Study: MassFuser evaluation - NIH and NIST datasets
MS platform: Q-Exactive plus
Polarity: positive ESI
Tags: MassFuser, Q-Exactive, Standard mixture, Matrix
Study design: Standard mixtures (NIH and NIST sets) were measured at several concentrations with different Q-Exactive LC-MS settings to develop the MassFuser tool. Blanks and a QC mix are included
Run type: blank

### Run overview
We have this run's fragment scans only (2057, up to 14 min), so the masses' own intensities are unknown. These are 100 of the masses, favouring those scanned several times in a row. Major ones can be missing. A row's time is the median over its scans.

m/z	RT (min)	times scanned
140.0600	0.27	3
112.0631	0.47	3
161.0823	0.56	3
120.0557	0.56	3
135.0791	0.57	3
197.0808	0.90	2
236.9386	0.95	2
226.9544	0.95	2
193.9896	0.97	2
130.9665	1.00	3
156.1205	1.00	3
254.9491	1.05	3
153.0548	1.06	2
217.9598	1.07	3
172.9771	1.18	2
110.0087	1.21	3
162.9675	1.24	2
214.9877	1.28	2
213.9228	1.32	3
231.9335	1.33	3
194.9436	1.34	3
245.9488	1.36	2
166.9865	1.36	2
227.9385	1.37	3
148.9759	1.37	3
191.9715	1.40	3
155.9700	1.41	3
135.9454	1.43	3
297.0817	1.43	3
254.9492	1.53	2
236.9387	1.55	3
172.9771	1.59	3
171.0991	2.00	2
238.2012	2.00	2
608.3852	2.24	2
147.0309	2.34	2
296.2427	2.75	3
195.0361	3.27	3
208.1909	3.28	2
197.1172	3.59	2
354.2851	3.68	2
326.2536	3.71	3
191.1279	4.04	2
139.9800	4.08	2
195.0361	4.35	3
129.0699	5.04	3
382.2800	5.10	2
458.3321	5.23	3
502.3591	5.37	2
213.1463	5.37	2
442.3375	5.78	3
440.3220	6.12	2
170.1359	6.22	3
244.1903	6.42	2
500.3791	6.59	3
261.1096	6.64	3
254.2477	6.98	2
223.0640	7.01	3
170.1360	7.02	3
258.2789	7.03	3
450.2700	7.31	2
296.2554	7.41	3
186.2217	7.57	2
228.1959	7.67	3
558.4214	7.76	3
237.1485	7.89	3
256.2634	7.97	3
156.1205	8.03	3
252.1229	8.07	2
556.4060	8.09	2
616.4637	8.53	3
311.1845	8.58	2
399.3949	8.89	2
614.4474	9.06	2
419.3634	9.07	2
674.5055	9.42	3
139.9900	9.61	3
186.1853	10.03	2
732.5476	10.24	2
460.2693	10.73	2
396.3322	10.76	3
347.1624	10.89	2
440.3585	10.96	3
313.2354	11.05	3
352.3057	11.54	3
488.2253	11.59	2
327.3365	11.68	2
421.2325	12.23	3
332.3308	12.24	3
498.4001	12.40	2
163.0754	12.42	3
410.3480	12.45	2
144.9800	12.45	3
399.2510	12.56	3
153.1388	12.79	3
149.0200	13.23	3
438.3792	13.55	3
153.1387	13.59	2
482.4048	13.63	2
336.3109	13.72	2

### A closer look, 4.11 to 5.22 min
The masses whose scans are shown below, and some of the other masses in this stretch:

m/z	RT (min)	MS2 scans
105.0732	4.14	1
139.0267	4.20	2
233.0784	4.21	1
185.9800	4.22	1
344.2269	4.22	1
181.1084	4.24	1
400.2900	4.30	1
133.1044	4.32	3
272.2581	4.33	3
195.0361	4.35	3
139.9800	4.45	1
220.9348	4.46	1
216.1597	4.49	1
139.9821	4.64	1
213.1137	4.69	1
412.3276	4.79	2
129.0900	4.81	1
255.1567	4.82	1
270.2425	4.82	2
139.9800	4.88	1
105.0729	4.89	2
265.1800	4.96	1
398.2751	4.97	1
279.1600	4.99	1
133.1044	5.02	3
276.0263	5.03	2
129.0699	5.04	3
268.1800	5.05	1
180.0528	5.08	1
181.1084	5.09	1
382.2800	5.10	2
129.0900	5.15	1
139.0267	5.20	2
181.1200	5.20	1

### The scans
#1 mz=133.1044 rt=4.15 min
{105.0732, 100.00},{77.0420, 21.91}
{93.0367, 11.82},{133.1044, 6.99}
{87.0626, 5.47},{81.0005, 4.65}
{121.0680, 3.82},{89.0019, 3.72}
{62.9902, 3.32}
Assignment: C7H17S+; most likely C7H16S as [M+H]+. No structure assigned. Class: Thiols.
Chance of each structure for C7H16S [M+H]+: Heptane-1-thiol, CCCCCCCS (0.26); something else (0.74)
Peaks: 77.0420 C3H9S+ loss of C4H8; 105.0732 C5H13S+ loss of C2H4; 133.1044 C7H17S+ precursor

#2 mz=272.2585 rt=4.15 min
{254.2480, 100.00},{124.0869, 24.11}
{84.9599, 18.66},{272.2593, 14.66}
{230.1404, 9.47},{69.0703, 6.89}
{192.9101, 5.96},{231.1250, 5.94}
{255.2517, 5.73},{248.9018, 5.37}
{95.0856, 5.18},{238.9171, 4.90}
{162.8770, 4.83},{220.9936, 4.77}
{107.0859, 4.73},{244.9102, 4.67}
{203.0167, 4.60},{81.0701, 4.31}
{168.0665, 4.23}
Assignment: Best ion formula, uncertain: C16H34NO2+. This spectrum alone may not be enough to confirm it.
Peaks: 69.0703 C5H9+; 81.0701 C6H9+; 95.0856 C7H11+; 107.0859 C8H11+; 254.2480 C16H32NO+ loss of H2O; 272.2593 C16H34NO2+ precursor

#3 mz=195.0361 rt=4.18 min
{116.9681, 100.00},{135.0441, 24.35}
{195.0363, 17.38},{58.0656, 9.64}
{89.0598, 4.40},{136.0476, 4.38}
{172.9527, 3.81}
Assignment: Likely inorganic or metal-containing ion. This scan alone may not settle the call.

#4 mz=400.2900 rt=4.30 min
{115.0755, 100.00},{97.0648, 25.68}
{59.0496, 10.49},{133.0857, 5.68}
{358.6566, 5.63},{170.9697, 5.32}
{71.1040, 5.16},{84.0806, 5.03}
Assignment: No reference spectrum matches. Ranked ion formulas (unconfirmed): C22H42NO3S+ 0.17.

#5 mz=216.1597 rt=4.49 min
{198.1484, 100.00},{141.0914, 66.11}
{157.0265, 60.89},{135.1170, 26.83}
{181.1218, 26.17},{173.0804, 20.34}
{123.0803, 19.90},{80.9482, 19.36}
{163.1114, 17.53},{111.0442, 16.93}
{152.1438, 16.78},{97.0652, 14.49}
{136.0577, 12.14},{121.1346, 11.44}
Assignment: Ion formula C11H22NO3+; adduct and structure open.
Peaks: 97.0652 C6H9O+; 111.0442 C6H7O2+; 123.0803 C8H11O+; 135.1170 C10H15+; 141.0914 C8H13O2+ loss of C3H9NO; 152.1438 C10H18N+ loss of CH2O2 + H2O; 163.1114 C11H15O+ loss of 2 H2O + NH3; 181.1218 C11H17O2+ loss of H2O + NH3; 198.1484 C11H20NO2+ loss of H2O

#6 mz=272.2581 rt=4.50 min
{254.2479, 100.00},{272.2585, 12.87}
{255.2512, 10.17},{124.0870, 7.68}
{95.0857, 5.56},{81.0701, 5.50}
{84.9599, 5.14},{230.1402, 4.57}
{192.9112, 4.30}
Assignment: C16H34NO2+; most likely C16H33NO2 as [M+H]+. No structure assigned.
Peaks: 81.0701 C6H9+; 95.0857 C7H11+; 254.2479 C16H32NO+ loss of H2O; 272.2585 C16H34NO2+ precursor

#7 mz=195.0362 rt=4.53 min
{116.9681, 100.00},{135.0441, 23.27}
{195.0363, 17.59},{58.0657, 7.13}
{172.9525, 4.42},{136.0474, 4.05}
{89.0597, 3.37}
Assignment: Likely inorganic or metal-containing ion.

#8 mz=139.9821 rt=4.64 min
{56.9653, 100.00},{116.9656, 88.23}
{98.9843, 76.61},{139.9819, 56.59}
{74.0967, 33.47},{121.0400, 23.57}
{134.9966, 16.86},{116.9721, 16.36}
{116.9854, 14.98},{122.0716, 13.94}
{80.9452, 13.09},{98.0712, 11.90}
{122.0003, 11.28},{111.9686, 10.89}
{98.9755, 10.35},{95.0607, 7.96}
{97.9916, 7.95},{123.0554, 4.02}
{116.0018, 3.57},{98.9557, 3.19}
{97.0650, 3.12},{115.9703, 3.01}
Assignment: Likely inorganic or metal-containing ion.

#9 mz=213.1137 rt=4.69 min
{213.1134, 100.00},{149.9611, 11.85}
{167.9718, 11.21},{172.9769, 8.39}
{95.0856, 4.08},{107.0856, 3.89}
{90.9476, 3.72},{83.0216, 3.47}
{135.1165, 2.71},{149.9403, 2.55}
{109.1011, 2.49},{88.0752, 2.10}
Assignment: Likely inorganic or metal-containing ion.

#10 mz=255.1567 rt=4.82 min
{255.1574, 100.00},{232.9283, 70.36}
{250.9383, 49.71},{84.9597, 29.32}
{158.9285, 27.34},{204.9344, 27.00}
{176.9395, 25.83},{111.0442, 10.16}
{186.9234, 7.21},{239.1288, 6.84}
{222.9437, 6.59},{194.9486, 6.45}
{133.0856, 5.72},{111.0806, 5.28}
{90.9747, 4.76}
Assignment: Likely inorganic or metal-containing ion.

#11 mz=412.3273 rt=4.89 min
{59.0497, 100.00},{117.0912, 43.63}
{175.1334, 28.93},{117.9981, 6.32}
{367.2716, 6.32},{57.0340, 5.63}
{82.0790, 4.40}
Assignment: C20H46NO7+; most likely C20H42O7 as [M+NH4]+. No structure assigned. Class: Organooxygen compounds.
Chance of each structure for C20H42O7 [M+NH4]+: CCOC(C)COC(C)COC(C)COC(C)COC(C)COC(C)CO (0.24); CCOCC(C)OCC(C)OCC(C)OCC(C)OCC(C)OCC(C)O (0.20); something else (0.56)
Peaks: 57.0340 C3H5O+; 59.0497 C3H7O+; 117.0912 C6H13O2+; 175.1334 C9H19O3+

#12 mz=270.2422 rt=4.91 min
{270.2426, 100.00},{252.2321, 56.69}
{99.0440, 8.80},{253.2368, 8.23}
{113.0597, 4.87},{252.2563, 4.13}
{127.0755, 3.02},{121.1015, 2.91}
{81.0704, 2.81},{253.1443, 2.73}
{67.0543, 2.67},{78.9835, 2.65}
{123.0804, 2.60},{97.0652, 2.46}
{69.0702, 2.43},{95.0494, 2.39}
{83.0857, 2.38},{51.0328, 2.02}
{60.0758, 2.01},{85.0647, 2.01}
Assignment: Ion formula C16H32NO2+; adduct and structure open.
Peaks: 67.0543 C5H7+; 69.0702 C5H9+; 81.0704 C6H9+; 83.0857 C6H11+; 95.0494 C6H7O+; 97.0652 C6H9O+; 99.0440 C5H7O2+; 113.0597 C6H9O2+; 121.1015 C9H13+; 123.0804 C8H11O+; 127.0755 C7H11O2+; 252.2321 C16H30NO+ loss of H2O; 270.2426 C16H32NO2+ precursor

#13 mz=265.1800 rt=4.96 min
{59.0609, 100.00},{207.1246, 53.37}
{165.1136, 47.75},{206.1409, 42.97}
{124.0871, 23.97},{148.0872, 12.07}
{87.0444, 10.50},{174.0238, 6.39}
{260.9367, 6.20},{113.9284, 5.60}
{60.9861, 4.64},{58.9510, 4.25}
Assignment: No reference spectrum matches. No confident formula.

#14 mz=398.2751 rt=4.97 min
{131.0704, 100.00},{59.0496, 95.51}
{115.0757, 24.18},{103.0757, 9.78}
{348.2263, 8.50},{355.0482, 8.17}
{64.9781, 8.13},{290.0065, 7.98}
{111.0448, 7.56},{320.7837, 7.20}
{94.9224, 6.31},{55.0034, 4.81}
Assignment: C18H40NO8+; most likely C18H36O8 as [M+NH4]+. No structure assigned. Class: Organooxygen compounds.
Chance of each structure for C18H36O8 [M+NH4]+: CC(O)COC(C)COC(C)COC(C)COC(C)COC(C)C(=O)O (in silico) (0.20); CC(O)COC(C)COC(C)COC(C)C(=O)OC(C)COC(C)CO (0.03); something else (0.77)
Peaks: 59.0496 C3H7O+; 103.0757 C5H11O2+; 111.0448 C6H7O2+; 115.0757 C6H11O2+; 131.0704 C6H11O3+

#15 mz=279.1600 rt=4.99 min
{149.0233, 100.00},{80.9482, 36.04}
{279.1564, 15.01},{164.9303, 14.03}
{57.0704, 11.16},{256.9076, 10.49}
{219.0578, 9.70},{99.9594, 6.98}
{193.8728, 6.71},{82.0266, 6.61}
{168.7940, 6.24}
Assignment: Best ion formula, uncertain: C16H23O4+. Class: Benzene and substituted derivatives.
Chance of each structure for C16H22O4 [M+H]+: O=C1CCC2(CC1)OOC1(O2)C2CC3CC(C2)CC1C3 (0.14); Dibutyl phthalate, CCCCOC(=O)c1ccccc1C(=O)OCCCC (0.04); something else (0.82)
Peaks: 57.0704 C4H9+; 149.0233 C8H5O3+; 279.1564 C16H23O4+ precursor

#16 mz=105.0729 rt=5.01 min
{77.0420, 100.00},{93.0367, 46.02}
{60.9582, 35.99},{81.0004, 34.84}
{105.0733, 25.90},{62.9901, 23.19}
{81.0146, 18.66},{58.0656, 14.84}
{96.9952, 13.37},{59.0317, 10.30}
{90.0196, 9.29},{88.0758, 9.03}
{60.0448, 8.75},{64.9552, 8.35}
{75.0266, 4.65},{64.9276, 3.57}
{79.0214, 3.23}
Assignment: Best ion formula, uncertain: C5H13S+. May be an in-source fragment. Much of the strong signal is not assigned to this ion.

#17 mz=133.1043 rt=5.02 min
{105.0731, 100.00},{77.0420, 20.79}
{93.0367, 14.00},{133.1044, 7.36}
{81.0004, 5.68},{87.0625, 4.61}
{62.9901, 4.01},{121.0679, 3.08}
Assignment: C7H17S+; most likely C7H16S as [M+H]+. No structure assigned.
Chance of each structure for C7H16S [M+H]+: Heptane-1-thiol, CCCCCCCS (0.26); something else (0.74)
Peaks: 77.0420 C3H9S+ loss of C4H8; 105.0731 C5H13S+ loss of C2H4; 133.1044 C7H17S+ precursor

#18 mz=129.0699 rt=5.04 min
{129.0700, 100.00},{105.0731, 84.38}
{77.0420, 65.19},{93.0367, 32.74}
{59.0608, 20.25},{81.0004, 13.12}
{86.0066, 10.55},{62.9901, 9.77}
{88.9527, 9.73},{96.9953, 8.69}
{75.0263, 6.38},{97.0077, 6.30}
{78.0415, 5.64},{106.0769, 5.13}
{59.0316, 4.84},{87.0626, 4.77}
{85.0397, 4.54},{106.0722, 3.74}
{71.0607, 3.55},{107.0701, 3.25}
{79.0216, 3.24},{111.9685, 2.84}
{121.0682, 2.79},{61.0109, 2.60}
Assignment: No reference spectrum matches. No confident formula.

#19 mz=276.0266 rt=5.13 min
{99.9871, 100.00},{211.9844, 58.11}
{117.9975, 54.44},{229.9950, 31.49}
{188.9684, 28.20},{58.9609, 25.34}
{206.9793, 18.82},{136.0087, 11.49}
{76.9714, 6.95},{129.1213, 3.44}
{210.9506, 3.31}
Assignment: Likely inorganic or metal-containing ion.

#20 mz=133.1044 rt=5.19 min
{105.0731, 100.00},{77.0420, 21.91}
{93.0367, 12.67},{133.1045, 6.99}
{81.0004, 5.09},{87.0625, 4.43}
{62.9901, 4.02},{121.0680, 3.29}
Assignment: C7H17S+; most likely C7H16S as [M+H]+. No structure assigned. Class: Thiols.
Chance of each structure for C7H16S [M+H]+: Heptane-1-thiol, CCCCCCCS (0.26); something else (0.74)
Peaks: 77.0420 C3H9S+ loss of C4H8; 105.0731 C5H13S+ loss of C2H4; 133.1045 C7H17S+ precursor

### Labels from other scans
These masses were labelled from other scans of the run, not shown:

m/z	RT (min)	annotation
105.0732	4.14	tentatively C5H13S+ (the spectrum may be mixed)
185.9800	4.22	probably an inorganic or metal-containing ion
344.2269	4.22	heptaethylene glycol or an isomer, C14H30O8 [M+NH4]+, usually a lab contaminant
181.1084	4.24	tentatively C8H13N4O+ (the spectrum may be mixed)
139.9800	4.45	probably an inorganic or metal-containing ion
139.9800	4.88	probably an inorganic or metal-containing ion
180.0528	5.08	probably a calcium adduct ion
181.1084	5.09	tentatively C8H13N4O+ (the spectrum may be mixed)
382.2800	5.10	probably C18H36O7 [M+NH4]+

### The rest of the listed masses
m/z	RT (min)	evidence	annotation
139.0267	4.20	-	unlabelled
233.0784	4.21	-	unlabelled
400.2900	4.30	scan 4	unlabelled
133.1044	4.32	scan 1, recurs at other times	probably C7H16S [M+H]+ (perhaps background, or a peak's tail)
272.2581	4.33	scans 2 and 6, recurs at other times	probably C16H33NO2 [M+H]+ (perhaps background, or a peak's tail)
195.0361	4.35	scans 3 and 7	probably an inorganic or metal-containing ion
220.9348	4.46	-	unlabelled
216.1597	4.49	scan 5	C11H22NO3+
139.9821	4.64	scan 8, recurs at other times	probably an inorganic or metal-containing ion (perhaps background, or a peak's tail)
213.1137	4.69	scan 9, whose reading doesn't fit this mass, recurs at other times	unlabelled (perhaps background, or a peak's tail)
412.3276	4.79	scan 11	probably C20H42O7 [M+NH4]+
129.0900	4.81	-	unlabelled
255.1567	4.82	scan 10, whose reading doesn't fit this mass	unlabelled
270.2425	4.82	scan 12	C16H32NO2+
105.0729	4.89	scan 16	tentatively C5H13S+ (the spectrum may be mixed)
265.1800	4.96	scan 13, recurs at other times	unlabelled (perhaps background, or a peak's tail)
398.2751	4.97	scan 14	probably C18H36O8 [M+NH4]+
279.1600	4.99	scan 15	tentatively C16H23O4+
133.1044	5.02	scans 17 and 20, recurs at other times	probably C7H16S [M+H]+ (perhaps background, or a peak's tail)
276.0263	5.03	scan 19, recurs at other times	probably an inorganic or metal-containing ion (perhaps background, or a peak's tail)
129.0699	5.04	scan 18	unlabelled
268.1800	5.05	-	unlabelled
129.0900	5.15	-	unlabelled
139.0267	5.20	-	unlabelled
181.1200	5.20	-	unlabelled